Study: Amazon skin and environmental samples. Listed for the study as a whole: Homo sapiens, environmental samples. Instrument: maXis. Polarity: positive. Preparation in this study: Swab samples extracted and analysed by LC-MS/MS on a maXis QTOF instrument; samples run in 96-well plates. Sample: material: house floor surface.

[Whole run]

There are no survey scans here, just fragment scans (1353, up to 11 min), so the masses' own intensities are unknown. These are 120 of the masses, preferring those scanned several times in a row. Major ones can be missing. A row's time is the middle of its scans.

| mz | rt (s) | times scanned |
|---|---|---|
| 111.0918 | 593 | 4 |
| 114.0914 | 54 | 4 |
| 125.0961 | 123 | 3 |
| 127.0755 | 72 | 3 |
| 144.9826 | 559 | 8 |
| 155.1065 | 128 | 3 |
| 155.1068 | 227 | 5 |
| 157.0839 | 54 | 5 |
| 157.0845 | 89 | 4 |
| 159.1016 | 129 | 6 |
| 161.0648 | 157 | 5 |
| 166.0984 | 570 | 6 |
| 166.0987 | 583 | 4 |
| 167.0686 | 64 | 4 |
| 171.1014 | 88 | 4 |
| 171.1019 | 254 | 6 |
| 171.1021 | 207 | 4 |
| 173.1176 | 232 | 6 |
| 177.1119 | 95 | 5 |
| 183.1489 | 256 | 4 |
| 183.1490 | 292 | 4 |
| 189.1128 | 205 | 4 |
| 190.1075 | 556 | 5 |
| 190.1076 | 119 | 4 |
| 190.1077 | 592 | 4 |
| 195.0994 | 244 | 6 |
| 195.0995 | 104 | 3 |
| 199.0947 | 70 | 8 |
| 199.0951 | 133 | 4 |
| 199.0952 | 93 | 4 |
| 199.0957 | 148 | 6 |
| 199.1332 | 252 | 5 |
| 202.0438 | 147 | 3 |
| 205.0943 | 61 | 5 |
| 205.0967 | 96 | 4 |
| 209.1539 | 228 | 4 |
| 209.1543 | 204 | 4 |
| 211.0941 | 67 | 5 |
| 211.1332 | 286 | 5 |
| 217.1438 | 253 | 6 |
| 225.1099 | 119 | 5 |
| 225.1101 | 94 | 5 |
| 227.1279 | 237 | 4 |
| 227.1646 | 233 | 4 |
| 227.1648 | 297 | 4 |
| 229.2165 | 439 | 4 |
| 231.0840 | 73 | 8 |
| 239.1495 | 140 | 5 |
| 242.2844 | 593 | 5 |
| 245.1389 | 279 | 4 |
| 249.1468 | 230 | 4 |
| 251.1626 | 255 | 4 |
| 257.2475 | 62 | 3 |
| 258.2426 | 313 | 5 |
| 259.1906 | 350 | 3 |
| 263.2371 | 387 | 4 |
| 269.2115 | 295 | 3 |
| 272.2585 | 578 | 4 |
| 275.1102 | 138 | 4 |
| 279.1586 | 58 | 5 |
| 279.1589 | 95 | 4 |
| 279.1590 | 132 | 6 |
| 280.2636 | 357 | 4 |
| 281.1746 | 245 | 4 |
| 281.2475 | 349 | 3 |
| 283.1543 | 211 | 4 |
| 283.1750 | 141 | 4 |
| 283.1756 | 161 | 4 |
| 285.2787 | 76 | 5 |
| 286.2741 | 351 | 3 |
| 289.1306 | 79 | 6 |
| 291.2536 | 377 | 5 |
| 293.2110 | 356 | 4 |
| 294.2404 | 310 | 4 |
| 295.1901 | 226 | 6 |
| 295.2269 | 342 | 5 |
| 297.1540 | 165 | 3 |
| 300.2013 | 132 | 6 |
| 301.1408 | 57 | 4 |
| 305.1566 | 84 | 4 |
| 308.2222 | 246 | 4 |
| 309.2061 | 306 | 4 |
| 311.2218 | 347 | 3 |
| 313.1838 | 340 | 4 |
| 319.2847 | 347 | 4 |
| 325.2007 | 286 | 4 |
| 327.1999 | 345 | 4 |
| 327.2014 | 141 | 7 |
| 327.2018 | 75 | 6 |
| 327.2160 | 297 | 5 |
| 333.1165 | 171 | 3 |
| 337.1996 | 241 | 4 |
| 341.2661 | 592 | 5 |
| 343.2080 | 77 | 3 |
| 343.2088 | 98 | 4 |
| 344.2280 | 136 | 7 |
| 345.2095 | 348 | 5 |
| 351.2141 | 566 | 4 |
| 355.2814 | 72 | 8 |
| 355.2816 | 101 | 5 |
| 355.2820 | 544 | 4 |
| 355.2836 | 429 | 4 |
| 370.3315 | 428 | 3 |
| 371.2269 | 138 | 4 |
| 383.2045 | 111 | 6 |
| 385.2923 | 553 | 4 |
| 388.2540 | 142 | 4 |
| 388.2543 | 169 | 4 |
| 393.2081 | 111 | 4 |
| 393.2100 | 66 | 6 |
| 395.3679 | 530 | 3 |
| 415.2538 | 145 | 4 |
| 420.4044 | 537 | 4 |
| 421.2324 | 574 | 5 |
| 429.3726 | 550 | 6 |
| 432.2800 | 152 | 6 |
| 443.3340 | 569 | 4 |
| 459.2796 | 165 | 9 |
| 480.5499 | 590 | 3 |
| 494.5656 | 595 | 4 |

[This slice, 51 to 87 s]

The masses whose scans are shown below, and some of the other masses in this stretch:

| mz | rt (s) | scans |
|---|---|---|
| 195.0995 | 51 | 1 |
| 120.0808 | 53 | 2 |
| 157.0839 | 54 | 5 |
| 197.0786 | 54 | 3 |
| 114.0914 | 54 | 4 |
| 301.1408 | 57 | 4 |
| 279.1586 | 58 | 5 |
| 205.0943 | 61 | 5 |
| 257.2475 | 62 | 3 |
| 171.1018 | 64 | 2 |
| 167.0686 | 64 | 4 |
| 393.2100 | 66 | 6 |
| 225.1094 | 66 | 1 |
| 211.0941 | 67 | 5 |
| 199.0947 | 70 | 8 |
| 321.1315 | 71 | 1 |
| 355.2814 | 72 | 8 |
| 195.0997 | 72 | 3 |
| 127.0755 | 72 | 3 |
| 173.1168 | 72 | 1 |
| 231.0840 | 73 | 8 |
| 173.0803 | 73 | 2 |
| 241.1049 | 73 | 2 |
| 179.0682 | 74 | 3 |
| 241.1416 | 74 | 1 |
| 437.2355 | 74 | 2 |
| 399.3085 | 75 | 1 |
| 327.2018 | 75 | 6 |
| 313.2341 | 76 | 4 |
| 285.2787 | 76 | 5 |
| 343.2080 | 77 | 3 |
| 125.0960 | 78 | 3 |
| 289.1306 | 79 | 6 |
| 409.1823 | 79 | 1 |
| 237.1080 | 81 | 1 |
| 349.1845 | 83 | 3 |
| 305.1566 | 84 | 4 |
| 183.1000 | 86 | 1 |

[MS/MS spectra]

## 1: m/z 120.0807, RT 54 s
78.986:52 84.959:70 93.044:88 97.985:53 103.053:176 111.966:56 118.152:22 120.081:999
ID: Ion formula probably C8H10N+.

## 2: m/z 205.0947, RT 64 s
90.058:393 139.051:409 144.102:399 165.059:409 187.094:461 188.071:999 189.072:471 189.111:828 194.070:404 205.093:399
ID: Fragments with one fitting formula: 144.102 C7H14NO2+. No confident formula. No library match.

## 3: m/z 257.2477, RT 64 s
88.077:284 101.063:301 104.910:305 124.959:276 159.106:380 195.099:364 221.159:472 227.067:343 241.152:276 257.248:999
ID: Ion formula probably C16H33O2+. Some main peaks are unassigned, so the spectrum may be mixed.

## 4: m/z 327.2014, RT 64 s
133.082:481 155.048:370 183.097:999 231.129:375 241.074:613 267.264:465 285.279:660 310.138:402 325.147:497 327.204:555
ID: Ion formula probably C14H31O8+. Some main peaks are unassigned, so the spectrum may be mixed.

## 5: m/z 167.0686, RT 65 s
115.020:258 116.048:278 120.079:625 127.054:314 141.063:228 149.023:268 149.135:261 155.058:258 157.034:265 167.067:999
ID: No confident formula. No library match.

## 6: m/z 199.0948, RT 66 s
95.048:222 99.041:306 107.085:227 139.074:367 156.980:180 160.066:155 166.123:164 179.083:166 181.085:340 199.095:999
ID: Composition C8H16NaO4+; not identified further. Another ion of the same compound would help confirm this.

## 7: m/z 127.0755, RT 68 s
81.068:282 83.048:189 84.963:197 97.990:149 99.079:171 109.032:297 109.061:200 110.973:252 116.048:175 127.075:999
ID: Ion formula probably C7H11O2+. A better scan would help confirm this.

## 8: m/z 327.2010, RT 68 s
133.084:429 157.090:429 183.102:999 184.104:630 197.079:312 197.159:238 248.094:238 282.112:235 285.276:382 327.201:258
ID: Ion formula probably C14H31O8+. A better scan would help confirm this. Some main peaks are unassigned, so the spectrum may be mixed.

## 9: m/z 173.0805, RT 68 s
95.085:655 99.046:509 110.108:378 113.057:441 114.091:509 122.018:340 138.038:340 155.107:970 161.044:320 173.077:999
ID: Fragments with one fitting formula: 95.085 C7H11+. No confident formula. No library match.

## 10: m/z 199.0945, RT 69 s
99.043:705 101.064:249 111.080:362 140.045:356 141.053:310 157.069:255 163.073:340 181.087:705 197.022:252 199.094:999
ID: Composition C8H16NaO4+; not identified further. Another ion of the same compound would help confirm this.

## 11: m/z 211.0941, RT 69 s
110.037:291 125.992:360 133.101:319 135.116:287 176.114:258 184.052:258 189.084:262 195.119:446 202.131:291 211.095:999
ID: Ion formula probably C9H16NaO4+. A better scan would help confirm this.

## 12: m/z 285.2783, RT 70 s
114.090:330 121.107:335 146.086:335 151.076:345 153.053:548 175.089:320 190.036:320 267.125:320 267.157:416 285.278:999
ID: Ion formula probably C18H37O2+. A better scan would help confirm this. Some main peaks are unassigned, so the spectrum may be mixed.

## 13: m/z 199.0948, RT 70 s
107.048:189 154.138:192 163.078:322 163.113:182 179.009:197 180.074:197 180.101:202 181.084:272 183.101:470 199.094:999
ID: Ion formula probably C8H16NaO4+. Another ion of the same compound would help confirm this.

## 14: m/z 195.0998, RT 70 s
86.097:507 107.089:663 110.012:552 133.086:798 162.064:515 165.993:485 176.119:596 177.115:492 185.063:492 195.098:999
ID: Fragments with one fitting formula: 86.097 C5H12N+. No confident formula. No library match.

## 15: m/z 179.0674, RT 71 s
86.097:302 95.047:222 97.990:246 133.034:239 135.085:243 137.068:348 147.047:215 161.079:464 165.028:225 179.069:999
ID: No confident formula. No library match.

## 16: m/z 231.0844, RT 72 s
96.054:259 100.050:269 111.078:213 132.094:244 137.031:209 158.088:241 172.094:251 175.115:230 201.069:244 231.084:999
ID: Ion formula probably C8H16NaO6+. This spectrum alone may not be enough to confirm it. Some main peaks are unassigned, so the spectrum may be mixed.

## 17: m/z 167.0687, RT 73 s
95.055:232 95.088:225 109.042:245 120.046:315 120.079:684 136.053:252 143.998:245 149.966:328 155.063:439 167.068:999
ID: No confident formula. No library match.

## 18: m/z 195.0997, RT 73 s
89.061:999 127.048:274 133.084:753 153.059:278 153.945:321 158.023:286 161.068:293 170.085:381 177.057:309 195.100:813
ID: Ion formula probably C9H16NaO3+. Another ion of the same compound would help confirm this. Some main peaks are unassigned, so the spectrum may be mixed.

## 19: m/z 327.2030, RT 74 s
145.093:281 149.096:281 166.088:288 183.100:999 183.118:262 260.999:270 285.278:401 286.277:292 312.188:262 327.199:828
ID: Ion formula probably C14H31O8+. A better scan would help confirm this. Some main peaks are unassigned, so the spectrum may be mixed.

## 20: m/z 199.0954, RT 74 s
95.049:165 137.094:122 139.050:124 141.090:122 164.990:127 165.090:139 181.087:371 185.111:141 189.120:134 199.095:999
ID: Ion formula probably C8H16NaO4+. Another ion of the same compound would help confirm this.

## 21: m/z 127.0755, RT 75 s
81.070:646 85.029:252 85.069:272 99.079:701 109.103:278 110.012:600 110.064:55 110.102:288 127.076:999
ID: Composition C7H11O2+; not identified further. A better scan would help confirm this.

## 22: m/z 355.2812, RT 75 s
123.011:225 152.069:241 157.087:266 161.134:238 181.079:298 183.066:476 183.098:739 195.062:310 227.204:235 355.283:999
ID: No confident formula. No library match.

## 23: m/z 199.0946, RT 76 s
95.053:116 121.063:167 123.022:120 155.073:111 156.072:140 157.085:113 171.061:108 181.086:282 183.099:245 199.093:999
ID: Ion formula probably C8H16NaO4+. Another ion of the same compound would help confirm this.

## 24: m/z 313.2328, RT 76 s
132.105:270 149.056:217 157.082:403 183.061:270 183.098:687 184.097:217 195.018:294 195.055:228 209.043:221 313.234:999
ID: No confident formula. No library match.

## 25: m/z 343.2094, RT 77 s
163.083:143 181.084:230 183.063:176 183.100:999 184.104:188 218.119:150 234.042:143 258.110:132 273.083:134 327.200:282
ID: Ion formula probably C16H32NaO6+. Some main peaks are unassigned, so the spectrum may be mixed.

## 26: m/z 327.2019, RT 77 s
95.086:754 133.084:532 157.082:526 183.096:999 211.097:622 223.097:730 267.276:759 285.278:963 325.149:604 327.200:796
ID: Ion formula probably C14H31O8+. Some main peaks are unassigned, so the spectrum may be mixed.

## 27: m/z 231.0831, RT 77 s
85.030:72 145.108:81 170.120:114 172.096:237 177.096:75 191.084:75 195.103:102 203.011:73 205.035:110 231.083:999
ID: No confident formula. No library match.

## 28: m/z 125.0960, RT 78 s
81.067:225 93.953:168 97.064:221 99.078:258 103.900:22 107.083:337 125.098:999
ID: Ion formula probably C8H13O+. A better scan would help confirm this.

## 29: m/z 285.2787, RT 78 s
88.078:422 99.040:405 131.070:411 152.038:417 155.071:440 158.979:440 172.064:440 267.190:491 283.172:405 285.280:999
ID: Ion formula probably C18H37O2+. Some main peaks are unassigned, so the spectrum may be mixed.

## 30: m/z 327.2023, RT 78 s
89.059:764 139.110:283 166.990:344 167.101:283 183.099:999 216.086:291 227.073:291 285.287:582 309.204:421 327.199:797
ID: Ion formula probably C14H31O8+. Some main peaks are unassigned, so the spectrum may be mixed.

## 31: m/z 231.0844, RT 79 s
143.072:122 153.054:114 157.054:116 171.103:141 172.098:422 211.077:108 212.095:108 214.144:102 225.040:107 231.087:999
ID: Losses from the precursor: HF to 211.077. No confident formula. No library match.

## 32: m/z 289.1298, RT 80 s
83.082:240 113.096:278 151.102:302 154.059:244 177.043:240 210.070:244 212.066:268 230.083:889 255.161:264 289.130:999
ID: Ion formula probably C14H17N4O3+.

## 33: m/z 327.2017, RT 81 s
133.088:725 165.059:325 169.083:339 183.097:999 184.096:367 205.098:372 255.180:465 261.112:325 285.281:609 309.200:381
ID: Ion formula probably C14H31O8+. A better scan would help confirm this. Some main peaks are unassigned, so the spectrum may be mixed.

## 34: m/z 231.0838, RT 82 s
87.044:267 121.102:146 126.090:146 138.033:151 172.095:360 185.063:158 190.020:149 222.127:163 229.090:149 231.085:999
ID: Fragments with one fitting formula: 87.044 C4H7O2+. No confident formula. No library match.

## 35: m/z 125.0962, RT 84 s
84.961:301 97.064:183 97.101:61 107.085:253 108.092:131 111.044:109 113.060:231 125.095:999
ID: Ion formula probably C8H13O+.

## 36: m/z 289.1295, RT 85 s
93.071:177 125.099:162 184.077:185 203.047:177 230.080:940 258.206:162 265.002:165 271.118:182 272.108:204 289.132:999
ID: Losses from the precursor: H2O to 271.118. Fragments with one fitting formula: 93.071 C7H9+. Formula candidates: C14H17N4O3+, score 0.25. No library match.

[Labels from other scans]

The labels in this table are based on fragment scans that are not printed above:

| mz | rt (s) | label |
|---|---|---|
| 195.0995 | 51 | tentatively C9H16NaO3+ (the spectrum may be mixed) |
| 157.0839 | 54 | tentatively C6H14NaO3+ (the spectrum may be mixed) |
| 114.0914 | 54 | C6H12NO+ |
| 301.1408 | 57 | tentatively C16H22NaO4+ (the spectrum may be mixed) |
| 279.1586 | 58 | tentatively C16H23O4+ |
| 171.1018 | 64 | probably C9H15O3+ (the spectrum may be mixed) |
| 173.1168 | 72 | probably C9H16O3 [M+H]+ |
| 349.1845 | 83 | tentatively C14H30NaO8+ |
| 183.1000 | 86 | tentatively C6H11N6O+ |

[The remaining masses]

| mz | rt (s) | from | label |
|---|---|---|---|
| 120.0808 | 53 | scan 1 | tentatively C8H10N+ |
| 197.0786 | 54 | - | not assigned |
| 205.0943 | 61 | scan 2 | not assigned |
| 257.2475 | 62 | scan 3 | tentatively C16H33O2+ (the spectrum may be mixed) |
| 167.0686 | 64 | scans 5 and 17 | not assigned |
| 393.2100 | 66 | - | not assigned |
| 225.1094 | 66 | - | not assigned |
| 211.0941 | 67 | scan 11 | tentatively C9H16NaO4+ |
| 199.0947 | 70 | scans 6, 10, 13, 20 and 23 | probably C8H16NaO4+ |
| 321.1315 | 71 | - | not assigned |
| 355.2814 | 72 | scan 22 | not assigned |
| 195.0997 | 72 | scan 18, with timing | probably [M+Na]+ of the molecule that gives 173.1168 (C9H16O3) |
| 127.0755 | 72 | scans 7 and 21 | tentatively C7H11O2+ |
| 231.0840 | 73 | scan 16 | tentatively C8H16NaO6+ (the spectrum may be mixed) |
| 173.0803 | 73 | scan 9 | not assigned |
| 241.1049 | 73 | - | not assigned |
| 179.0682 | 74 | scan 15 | not assigned |
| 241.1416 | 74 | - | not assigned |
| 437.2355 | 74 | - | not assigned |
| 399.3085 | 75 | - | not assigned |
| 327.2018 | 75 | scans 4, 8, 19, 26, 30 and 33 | tentatively C14H31O8+ (the spectrum may be mixed) |
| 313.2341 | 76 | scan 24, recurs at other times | not assigned (perhaps background, or a peak's tail) |
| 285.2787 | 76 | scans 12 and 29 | tentatively C18H37O2+ (the spectrum may be mixed) |
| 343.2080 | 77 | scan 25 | tentatively C16H32NaO6+ (the spectrum may be mixed) |
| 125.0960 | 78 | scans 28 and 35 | tentatively C8H13O+ |
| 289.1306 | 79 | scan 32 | tentatively C14H17N4O3+ |
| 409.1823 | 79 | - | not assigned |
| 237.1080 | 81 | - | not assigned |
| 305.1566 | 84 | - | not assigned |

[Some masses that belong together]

- At 72 s, 2 masses probably come from one molecule, C9H16O3: 173.1168 [M+H]+ and 195.0997 [M+Na]+.